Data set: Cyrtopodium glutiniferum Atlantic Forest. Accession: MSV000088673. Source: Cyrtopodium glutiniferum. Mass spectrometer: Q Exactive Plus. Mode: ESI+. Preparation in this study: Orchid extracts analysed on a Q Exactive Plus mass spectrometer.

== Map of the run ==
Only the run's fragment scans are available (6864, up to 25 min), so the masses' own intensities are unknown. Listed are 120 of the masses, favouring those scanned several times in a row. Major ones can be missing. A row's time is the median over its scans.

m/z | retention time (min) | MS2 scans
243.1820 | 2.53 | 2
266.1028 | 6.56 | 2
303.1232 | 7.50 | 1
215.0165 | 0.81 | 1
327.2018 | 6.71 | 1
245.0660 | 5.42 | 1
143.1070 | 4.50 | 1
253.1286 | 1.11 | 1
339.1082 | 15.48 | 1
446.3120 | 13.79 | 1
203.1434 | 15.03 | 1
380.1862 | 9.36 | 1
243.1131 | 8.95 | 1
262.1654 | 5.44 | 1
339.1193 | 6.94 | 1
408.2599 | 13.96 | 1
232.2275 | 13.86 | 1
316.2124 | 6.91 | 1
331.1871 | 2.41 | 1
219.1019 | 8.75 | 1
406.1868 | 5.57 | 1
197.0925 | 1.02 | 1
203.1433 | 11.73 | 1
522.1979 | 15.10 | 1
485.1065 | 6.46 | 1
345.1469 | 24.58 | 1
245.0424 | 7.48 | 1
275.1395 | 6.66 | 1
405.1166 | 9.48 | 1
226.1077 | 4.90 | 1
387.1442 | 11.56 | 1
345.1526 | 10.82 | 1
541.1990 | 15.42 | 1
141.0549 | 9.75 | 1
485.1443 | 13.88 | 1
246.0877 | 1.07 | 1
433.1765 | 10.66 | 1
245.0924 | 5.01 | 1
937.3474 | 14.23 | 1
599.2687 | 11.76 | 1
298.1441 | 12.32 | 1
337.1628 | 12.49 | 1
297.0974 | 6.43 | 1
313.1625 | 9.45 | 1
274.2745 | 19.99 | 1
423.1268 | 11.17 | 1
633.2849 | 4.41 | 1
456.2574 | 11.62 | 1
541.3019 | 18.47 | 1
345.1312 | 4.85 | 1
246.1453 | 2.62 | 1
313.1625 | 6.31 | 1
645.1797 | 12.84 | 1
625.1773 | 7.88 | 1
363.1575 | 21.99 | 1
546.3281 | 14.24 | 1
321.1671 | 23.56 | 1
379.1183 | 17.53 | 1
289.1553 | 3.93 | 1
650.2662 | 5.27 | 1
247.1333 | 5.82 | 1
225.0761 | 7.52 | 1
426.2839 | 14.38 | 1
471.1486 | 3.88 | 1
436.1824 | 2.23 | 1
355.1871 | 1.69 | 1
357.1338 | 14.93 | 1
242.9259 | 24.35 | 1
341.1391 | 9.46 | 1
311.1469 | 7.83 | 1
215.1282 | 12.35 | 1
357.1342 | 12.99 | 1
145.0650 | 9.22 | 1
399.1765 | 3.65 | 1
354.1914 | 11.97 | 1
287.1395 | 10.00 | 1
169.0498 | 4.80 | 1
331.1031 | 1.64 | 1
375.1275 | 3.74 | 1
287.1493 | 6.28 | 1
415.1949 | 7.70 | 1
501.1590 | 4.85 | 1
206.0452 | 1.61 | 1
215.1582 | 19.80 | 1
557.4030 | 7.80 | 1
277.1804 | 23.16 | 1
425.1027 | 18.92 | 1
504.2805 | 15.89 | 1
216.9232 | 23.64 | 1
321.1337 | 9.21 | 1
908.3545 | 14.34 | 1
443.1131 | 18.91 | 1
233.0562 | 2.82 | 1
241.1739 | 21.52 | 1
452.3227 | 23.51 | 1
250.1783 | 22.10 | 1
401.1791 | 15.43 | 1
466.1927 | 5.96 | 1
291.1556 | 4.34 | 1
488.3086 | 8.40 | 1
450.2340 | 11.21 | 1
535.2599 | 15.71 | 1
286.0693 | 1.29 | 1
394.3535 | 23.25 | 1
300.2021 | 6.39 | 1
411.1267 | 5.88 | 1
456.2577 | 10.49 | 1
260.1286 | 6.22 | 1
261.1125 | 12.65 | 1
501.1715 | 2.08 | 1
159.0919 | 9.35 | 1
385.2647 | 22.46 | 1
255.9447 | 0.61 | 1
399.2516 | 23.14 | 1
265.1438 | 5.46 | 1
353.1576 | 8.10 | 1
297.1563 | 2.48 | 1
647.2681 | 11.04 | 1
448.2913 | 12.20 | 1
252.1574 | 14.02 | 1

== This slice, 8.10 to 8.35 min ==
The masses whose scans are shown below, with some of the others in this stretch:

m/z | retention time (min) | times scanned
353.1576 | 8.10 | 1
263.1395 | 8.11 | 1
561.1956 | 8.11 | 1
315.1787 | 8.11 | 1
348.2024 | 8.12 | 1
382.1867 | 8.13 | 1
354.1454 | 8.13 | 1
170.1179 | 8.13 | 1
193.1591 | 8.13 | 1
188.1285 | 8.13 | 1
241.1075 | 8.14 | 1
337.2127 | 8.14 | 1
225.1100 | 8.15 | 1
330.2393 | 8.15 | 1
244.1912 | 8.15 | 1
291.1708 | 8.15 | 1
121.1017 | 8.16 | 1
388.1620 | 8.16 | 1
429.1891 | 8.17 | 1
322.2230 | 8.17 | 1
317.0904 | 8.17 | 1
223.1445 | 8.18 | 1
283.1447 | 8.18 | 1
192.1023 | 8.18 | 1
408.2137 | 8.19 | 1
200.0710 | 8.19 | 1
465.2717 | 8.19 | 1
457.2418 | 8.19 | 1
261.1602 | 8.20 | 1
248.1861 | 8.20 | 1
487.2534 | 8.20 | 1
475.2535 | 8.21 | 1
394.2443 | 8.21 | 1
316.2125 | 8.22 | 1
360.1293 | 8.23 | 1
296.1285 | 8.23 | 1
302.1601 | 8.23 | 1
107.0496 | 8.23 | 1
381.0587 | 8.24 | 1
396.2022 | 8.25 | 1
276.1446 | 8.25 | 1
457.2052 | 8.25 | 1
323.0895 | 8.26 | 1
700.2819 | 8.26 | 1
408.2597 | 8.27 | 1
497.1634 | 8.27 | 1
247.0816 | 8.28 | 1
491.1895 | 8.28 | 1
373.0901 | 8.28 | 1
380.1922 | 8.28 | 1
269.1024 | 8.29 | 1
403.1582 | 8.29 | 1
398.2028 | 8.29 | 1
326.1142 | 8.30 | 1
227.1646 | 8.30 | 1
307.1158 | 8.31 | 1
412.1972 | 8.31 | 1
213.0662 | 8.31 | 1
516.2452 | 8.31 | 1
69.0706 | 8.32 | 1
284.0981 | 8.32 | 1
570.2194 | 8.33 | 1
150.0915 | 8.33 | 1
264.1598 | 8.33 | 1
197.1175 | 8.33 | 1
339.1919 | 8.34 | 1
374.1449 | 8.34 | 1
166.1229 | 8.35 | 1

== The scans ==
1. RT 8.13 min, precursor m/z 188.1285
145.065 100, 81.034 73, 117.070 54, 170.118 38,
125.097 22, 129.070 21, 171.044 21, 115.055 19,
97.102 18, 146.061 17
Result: Ion formula C9H18NO3+; adduct and structure open. (p = 0.94).
Annotated peaks:
m/z 81.034 C5H5O+
m/z 97.102 C7H13+ loss of C2H5NO3
m/z 117.070 C9H9+
m/z 125.097 C8H13O+ loss of CH5NO2
m/z 170.118 C9H16NO2+ loss of H2O

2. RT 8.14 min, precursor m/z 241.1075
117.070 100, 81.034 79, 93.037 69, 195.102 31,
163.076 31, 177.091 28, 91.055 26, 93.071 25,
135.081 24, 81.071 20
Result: Precursor loses CH2O2 to 195.102, CH2O2 + H2O to 177.091. Low-mass fragments fit 135.081 C9H11O+, 117.070 C9H9+, 93.071 C7H9+, 91.055 C7H7+, 81.071 C6H9+, 81.034 C5H5O+. Commonly read as 91.055 (benzyl or tropylium), though other structures fit.

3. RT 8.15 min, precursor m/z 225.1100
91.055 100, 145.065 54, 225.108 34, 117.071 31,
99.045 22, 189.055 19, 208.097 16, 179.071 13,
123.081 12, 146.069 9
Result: Ion C10H18NaO4+, likely [M+Na]+ of C10H18O4; structure open. (p = 0.73).
Annotated peaks:
m/z 91.055 C7H7+
m/z 99.045 C5H7O2+ loss of C5H11NaO2
m/z 117.071 C9H9+
m/z 123.081 C8H11O+

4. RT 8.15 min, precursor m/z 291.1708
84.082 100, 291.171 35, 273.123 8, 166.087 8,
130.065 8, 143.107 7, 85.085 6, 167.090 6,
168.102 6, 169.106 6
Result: Ion formula C16H23N2O3+; adduct and structure open. (p = 0.94).
Annotated peaks:
m/z 84.082 C5H10N+
m/z 130.065 C9H8N+ loss of C7H15NO3
m/z 143.107 C8H15O2+ loss of C8H8N2O
m/z 166.087 C9H12NO2+ loss of C7H11NO
m/z 168.102 C9H14NO2+ loss of C7H9NO
m/z 291.171 precursor

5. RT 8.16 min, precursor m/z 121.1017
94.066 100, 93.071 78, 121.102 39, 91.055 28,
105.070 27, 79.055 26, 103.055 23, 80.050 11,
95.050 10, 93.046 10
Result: Ion formula C9H13+; adduct and structure open. (p = 0.96).
Annotated peaks:
m/z 79.055 C6H7+ loss of C3H6
m/z 91.055 C7H7+ loss of C2H6
m/z 93.071 C7H9+ loss of C2H4
m/z 105.070 C8H9+ loss of CH4
m/z 121.102 precursor

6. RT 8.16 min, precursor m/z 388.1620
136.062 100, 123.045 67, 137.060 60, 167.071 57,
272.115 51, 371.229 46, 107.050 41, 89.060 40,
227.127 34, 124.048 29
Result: Low-mass fragments fit 136.062 C5H6N5+, 123.045 C7H7O2+, 107.050 C7H7O+, 89.060 C4H9O2+. Commonly read as 136.062 (protonated adenine), 89.060 (polyethylene glycol unit), though other structures fit.

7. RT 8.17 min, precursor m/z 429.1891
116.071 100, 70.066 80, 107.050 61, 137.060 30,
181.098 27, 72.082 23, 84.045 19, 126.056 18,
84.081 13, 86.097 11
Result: Low-mass fragments fit 126.056 C6H8NO2+, 116.071 C5H10NO2+, 107.050 C7H7O+, 86.097 C5H12N+, 84.081 C5H10N+, 72.082 C4H10N+.

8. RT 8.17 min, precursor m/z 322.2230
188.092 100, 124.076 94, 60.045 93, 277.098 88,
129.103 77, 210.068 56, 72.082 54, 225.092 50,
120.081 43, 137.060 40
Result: Best ion formula, uncertain: C15H32NO6+. The call may need more than this one scan. (p = 0.61).
Annotated peaks:
m/z 60.045 C2H6NO+
m/z 72.082 C4H10N+
m/z 120.081 C8H10N+
m/z 124.076 C7H10NO+
m/z 137.060 C8H9O2+

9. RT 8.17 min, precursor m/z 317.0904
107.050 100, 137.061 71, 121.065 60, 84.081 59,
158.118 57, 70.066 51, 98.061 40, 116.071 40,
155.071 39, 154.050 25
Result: Formula candidates: C13H18ClN2O5+, score 0.12. Low-mass fragments fit 154.050 C7H8NO3+, 137.061 C8H9O2+, 121.065 C8H9O+, 116.071 C5H10NO2+, 107.050 C7H7O+, 98.061 C5H8NO+, 84.081 C5H10N+, 70.066 C4H8N+. Commonly read as 84.081 (lysine or pipecolate immonium), 70.066 (proline immonium), though other structures fit.

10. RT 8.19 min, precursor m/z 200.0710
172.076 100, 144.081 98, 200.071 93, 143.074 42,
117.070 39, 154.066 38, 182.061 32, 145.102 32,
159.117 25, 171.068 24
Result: Ion formula C12H10NO2+; adduct and structure open. (p = 0.99).
Annotated peaks:
m/z 117.070 C9H9+ loss of C3HNO2
m/z 143.074 C10H9N+•
m/z 144.081 C10H10N+ loss of C2O2
m/z 154.066 C11H8N+ loss of CH2O2
m/z 171.068 C11H9NO+•
m/z 172.076 C11H10NO+ loss of CO
m/z 182.061 C12H8NO+ loss of H2O
m/z 200.071 precursor

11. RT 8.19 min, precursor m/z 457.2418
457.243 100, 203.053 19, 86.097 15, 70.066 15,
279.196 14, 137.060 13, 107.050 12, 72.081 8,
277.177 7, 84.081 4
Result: Low-mass fragments fit 107.050 C7H7O+, 86.097 C5H12N+, 84.081 C5H10N+, 72.081 C4H10N+, 70.066 C4H8N+. Commonly read as 86.097 (leucine or isoleucine immonium), 84.081 (lysine or pipecolate immonium), 70.066 (proline immonium), though other structures fit.

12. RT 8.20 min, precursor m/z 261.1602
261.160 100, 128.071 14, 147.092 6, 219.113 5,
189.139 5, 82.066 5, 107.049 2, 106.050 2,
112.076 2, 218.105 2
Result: Ion formula C15H21N2O2+; adduct and structure open. (p = 0.97).
Annotated peaks:
m/z 82.066 C5H8N+ loss of C10H13NO2
m/z 107.049 C7H7O+ loss of C8H14N2O
m/z 112.076 C6H10NO+ loss of C9H11NO
m/z 128.071 C6H10NO2+ loss of C9H11N
m/z 147.092 C9H11N2+ loss of C6H10O2
m/z 189.139 C12H17N2+ loss of C3H4O2
m/z 218.105 C12H14N2O2+•
m/z 219.113 C12H15N2O2+ loss of C3H6
m/z 261.160 precursor

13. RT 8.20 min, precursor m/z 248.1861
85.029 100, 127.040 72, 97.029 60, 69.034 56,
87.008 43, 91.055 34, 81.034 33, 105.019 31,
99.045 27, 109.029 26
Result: Low-mass fragments fit 105.019 C3H5O4+.

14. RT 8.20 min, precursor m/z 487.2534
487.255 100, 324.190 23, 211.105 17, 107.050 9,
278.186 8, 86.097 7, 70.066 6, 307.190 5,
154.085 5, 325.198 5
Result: Ion C23H36N4NaO6+, likely [M+Na]+ of C23H36N4O6; structure open. (p = 0.86). Class: Polypeptides.
Annotated peaks:
m/z 70.066 C4H8N+
m/z 86.097 C5H12N+
m/z 107.050 C7H7O+
m/z 154.085 C6H13NNaO2+
m/z 278.186 C13H25N3NaO2+
m/z 307.190 C17H24N4Na+ loss of C6H12O6
m/z 487.255 precursor

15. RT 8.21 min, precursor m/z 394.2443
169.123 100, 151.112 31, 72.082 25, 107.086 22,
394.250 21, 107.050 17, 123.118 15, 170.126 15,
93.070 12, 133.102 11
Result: Ion formula C18H36NO8+; adduct and structure open. (p = 0.97).
Annotated peaks:
m/z 93.070 C7H9+
m/z 107.050 C7H7O+
m/z 107.086 C8H11+
m/z 123.118 C9H15+
m/z 133.102 C10H13+
m/z 151.112 C10H15O+
m/z 169.123 C10H17O2+
m/z 394.250 precursor

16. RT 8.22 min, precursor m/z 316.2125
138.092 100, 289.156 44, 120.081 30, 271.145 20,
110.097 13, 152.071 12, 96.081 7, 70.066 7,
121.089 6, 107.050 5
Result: Best ion formula, uncertain: C16H30NO5+. Another ion of the same compound would help confirm this. (p = 0.67).
Annotated peaks:
m/z 70.066 C4H8N+
m/z 96.081 C6H10N+
m/z 107.050 C7H7O+
m/z 110.097 C7H12N+
m/z 120.081 C8H10N+
m/z 138.092 C8H12NO+ loss of C8H18O4
m/z 152.071 C8H10NO2+

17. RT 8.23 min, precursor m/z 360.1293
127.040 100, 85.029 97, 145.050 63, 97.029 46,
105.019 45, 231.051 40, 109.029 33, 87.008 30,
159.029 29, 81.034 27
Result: [M+NH4]+ of C15H18O9; probably O=C(O)CC(=O)OCC1OC(Oc2ccccc2)C(O)C(O)C1O or a near isomer. (p = 0.71).
Annotated peaks:
m/z 81.034 C5H5O+
m/z 85.029 C4H5O2+
m/z 87.008 C3H3O3+
m/z 97.029 C5H5O2+
m/z 105.019 C3H5O4+
m/z 109.029 C6H5O2+
m/z 127.040 C6H7O3+
m/z 145.050 C6H9O4+
m/z 159.029 C6H7O5+
m/z 231.051 C9H11O7+ loss of C6H11NO2

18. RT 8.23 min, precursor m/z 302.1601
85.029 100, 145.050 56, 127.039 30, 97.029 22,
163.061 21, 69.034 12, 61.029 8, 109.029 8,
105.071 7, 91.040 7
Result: Level 2: Phenylethyl 2-Glucoside | C14H20O6 | [M+NH4]+ | OCC1OC(OCCc2ccccc2)C(O)C(O)C1O Isomers are not excluded.
Annotated peaks:
m/z 61.029 C2H5O2+
m/z 69.034 C4H5O+
m/z 85.029 C4H5O2+
m/z 91.040 C3H7O3+
m/z 97.029 C5H5O2+
m/z 105.071 C8H9+ loss of C6H15NO6
m/z 109.029 C6H5O2+ loss of C8H19NO4
m/z 127.039 C6H7O3+ loss of C8H17NO3
m/z 145.050 C6H9O4+ loss of C8H15NO2
m/z 163.061 C6H11O5+ loss of C8H13NO

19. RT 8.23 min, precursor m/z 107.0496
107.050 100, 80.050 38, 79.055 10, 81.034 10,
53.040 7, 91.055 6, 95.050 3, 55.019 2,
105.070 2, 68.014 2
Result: Ion formula C7H7O+; adduct and structure open.

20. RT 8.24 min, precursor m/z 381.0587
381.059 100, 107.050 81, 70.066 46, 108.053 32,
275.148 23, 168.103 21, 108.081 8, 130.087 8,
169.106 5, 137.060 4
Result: Elutes with scan 17, and the two masses fit one molecule, C15H18O9, as [M+NH4]+ there and [M+K]+ here. From this scan alone: Low-mass fragments fit 130.087 C6H12NO2+, 108.081 C7H10N+, 107.050 C7H7O+.

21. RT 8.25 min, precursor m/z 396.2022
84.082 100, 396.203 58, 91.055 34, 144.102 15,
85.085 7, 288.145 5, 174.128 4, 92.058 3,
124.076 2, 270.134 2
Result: Best ion formula, uncertain: C20H30NO7+. (p = 0.72).
Annotated peaks:
m/z 84.082 C5H10N+
m/z 91.055 C7H7+
m/z 144.102 C7H14NO2+
m/z 288.145 C13H22NO6+ loss of C7H8O
m/z 396.203 precursor

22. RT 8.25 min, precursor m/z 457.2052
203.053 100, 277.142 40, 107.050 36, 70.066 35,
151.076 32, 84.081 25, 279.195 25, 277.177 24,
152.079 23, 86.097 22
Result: Precursor loses C6H12O6 to 277.142. Low-mass fragments fit 107.050 C7H7O+, 86.097 C5H12N+, 84.081 C5H10N+. Commonly read as 86.097 (leucine or isoleucine immonium), 84.081 (lysine or pipecolate immonium), though other structures fit.

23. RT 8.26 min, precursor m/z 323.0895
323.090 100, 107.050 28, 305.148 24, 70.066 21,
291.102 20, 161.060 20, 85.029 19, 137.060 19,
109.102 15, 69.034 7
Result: Elutes with scan 18, and together they fit one molecule, C14H20O6, as [M+NH4]+ there and [M+K]+ here. From this scan alone: Low-mass fragments fit 109.102 C8H13+, 107.050 C7H7O+, 85.029 C4H5O2+, 70.066 C4H8N+, 69.034 C4H5O+. Commonly read as 70.066 (proline immonium), though other structures fit.

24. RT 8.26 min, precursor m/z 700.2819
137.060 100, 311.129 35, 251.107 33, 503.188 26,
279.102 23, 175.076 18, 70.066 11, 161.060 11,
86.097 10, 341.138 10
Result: Ion formula C32H46NO16+; adduct and structure open. (p = 1.00). Class: 2-arylbenzofuran flavonoids.
Annotated peaks:
m/z 137.060 C8H9O2+
m/z 161.060 C10H9O2+
m/z 175.076 C11H11O2+
m/z 311.129 C19H19O4+

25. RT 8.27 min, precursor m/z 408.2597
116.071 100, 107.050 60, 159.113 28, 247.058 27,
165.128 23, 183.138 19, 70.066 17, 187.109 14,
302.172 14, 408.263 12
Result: Best ion formula, uncertain: C19H38NO8+. The call may need more than this one scan. (p = 0.59).
Annotated peaks:
m/z 107.050 C7H7O+
m/z 165.128 C11H17O+
m/z 183.138 C11H19O2+
m/z 408.263 precursor

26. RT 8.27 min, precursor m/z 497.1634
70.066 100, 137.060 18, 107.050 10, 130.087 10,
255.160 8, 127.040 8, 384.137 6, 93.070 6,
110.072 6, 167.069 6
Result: Low-mass fragments fit 130.087 C6H12NO2+, 127.040 C6H7O3+, 110.072 C5H8N3+, 107.050 C7H7O+, 93.070 C7H9+.

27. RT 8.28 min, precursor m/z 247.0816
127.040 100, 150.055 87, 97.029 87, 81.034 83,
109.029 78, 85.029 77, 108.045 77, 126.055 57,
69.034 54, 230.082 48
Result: Precursor loses C6H10O5 to 85.029. Low-mass fragments fit 150.055 C8H8NO2+, 127.040 C6H7O3+, 126.055 C6H8NO2+, 109.029 C6H5O2+, 108.045 C6H6NO+, 97.029 C5H5O2+, 85.029 C4H5O2+, 81.034 C5H5O+, 69.034 C4H5O+.

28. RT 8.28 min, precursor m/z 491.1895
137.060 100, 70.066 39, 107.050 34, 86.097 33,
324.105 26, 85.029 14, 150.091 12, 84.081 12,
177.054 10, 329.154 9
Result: Low-mass fragments fit 107.050 C7H7O+, 86.097 C5H12N+, 85.029 C4H5O2+, 84.081 C5H10N+, 70.066 C4H8N+. Commonly read as 86.097 (leucine or isoleucine immonium), 70.066 (proline immonium), though other structures fit.

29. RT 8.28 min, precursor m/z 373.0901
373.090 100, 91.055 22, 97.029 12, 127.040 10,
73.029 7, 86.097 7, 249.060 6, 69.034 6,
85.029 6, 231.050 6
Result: Low-mass fragments fit 127.040 C6H7O3+, 97.029 C5H5O2+, 91.055 C7H7+, 86.097 C5H12N+, 85.029 C4H5O2+, 73.029 C3H5O2+, 69.034 C4H5O+. Commonly read as 91.055 (benzyl or tropylium), 86.097 (leucine or isoleucine immonium), though other structures fit.

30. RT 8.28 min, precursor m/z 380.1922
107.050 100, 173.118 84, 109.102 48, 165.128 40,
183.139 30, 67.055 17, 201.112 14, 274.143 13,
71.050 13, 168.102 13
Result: Formula candidates: C16H30NO9+, score 0.88. Under C16H30NO9+: fragments: 183.139 C11H19O2+, 173.118 C9H17O3+, 168.102 C9H14NO2+, 165.128 C11H17O+, 109.102 C8H13+, 107.050 C7H7O+, 71.050 C4H7O+, 67.055 C5H7+.

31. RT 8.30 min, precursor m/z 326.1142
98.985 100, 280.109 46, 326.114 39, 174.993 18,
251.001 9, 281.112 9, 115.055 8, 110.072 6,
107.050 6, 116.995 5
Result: Precursor loses CH2O2 to 280.109. Low-mass fragments fit 115.055 C9H7+, 110.072 C5H8N3+, 107.050 C7H7O+.

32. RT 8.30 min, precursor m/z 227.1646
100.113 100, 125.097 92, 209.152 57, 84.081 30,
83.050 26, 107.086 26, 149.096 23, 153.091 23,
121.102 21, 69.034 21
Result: Low-mass fragments fit 125.097 C8H13O+, 121.102 C9H13+, 107.086 C8H11+, 83.050 C5H7O+.

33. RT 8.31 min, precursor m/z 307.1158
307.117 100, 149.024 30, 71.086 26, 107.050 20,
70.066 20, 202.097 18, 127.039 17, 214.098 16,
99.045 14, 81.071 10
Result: Elutes with scan 18, and together they fit one molecule, C14H20O6, as [M+NH4]+ there and [M+Na]+ here. Without that clue: Low-mass fragments fit 127.039 C6H7O3+, 107.050 C7H7O+, 99.045 C5H7O2+, 71.086 C5H11+, 70.066 C4H8N+. Commonly read as 70.066 (proline immonium), though other structures fit.

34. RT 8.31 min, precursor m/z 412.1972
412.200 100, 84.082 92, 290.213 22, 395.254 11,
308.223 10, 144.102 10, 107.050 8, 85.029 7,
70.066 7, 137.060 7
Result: Ion C20H30NO8+, likely [M+H]+ of C20H29NO8; structure open. A better scan would help confirm this. (p = 0.79).
Annotated peaks:
m/z 70.066 C4H8N+
m/z 84.082 C5H10N+
m/z 85.029 C4H5O2+
m/z 107.050 C7H7O+
m/z 137.060 C8H9O2+
m/z 144.102 C7H14NO2+
m/z 290.213 C18H28NO2+ loss of C2H2O6
m/z 412.200 precursor

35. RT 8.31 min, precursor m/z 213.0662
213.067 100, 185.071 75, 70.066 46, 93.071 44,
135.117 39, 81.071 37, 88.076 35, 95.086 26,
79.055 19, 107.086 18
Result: Best ion formula, uncertain: C12H9N2O2+. A better scan would help confirm this.

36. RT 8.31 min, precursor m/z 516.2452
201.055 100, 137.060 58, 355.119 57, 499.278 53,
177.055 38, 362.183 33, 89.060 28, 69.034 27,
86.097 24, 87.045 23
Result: Low-mass fragments fit 89.060 C4H9O2+, 87.045 C4H7O2+, 86.097 C5H12N+, 69.034 C4H5O+. Commonly read as 89.060 (polyethylene glycol unit), 86.097 (leucine or isoleucine immonium), though other structures fit.

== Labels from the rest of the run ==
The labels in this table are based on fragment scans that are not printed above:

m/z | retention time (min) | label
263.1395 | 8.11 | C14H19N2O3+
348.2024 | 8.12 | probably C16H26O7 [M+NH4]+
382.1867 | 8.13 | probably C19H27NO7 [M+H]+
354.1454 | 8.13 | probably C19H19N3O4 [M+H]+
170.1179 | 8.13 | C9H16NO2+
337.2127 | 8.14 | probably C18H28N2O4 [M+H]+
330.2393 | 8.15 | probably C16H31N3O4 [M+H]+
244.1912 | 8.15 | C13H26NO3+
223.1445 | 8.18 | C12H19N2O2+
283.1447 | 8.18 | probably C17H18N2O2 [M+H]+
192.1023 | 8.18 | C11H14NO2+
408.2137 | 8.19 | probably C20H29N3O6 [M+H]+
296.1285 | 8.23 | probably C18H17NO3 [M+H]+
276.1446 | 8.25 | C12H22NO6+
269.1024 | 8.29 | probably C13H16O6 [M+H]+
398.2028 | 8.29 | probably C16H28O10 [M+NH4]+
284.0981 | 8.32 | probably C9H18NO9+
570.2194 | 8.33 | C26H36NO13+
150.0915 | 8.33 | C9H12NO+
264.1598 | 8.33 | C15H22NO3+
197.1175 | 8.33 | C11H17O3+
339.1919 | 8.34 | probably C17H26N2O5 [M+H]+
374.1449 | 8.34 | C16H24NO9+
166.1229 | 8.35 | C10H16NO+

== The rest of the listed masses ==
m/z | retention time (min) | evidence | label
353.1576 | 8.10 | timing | probably [M+Na]+ of the molecule that gives 348.2024 (C16H26O7)
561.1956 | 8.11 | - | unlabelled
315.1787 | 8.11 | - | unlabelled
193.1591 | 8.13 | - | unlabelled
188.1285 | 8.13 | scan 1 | C9H18NO3+
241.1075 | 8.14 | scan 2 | unlabelled
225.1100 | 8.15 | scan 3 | probably C10H18O4 [M+Na]+
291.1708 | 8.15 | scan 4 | C16H23N2O3+
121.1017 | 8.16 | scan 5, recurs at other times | C9H13+ (perhaps background, or a peak's tail)
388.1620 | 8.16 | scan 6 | unlabelled
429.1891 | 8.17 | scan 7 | unlabelled
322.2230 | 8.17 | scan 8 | tentatively C15H32NO6+
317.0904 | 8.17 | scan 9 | unlabelled
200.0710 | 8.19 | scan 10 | C12H10NO2+
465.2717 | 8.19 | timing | probably [M+H]+ of the molecule that gives 487.2534 (C23H36N4O6)
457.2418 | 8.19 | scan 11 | unlabelled
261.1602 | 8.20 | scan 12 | C15H21N2O2+
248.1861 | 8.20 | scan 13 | unlabelled
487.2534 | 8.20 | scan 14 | probably C23H36N4O6 [M+Na]+
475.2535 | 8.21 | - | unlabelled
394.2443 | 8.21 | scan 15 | C18H36NO8+
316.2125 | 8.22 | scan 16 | tentatively C16H30NO5+
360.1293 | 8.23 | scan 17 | likely O=C(O)CC(=O)OCC1OC(Oc2ccccc2)C(O)C(O)C1O or an isomer, C15H18O9 [M+NH4]+
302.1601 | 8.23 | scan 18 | putatively Phenylethyl 2-Glucoside or an isomer, C14H20O6 [M+NH4]+
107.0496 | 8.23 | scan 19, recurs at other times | probably C7H7O+ (perhaps background, or a peak's tail)
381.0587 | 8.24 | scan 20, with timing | probably [M+K]+ of the molecule that gives 360.1293 (likely O=C(O)CC(=O)OCC1OC(Oc2ccccc2)C(O)C(O)C1O or an isomer)
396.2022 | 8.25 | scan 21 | tentatively C20H30NO7+
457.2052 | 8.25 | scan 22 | unlabelled
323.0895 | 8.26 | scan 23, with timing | probably [M+K]+ of the molecule that gives 302.1601 (putatively Phenylethyl 2-Glucoside or an isomer)
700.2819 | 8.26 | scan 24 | C32H46NO16+
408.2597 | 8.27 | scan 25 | tentatively C19H38NO8+
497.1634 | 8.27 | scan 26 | unlabelled
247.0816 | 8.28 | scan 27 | unlabelled
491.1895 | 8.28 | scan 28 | unlabelled
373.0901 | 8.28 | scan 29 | unlabelled
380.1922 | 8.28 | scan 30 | unlabelled
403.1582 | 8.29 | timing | probably [M+Na]+ of the molecule that gives 398.2028 (C16H28O10)
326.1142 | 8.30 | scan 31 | unlabelled
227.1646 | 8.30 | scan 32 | unlabelled
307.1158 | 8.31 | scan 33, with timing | probably [M+Na]+ of the molecule that gives 302.1601 (putatively Phenylethyl 2-Glucoside or an isomer)
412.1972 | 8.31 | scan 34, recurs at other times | probably C20H29NO8 [M+H]+ (perhaps background, or a peak's tail)
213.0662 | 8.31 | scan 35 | tentatively C12H9N2O2+
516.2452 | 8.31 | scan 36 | unlabelled
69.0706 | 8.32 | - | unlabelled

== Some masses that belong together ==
- At 8.12 min, 2 masses probably come from one molecule, C16H26O7: 348.2024 [M+NH4]+ and 353.1576 [M+Na]+.
- At 8.20 min, 2 masses probably come from one molecule, C23H36N4O6: 487.2534 [M+Na]+ and 465.2717 [M+H]+.
- At 8.23 min, 2 masses probably come from one molecule, likely O=C(O)CC(=O)OCC1OC(Oc2ccccc2)C(O)C(O)C1O or an isomer (C15H18O9): 360.1293 [M+NH4]+ and 381.0587 [M+K]+.
- At 8.23 min, 3 masses probably come from one molecule, putatively Phenylethyl 2-Glucoside or an isomer (C14H20O6): 302.1601 [M+NH4]+, 307.1158 [M+Na]+ and 323.0895 [M+K]+.
- At 8.29 min, 2 masses probably come from one molecule, C16H28O10: 398.2028 [M+NH4]+ and 403.1582 [M+Na]+.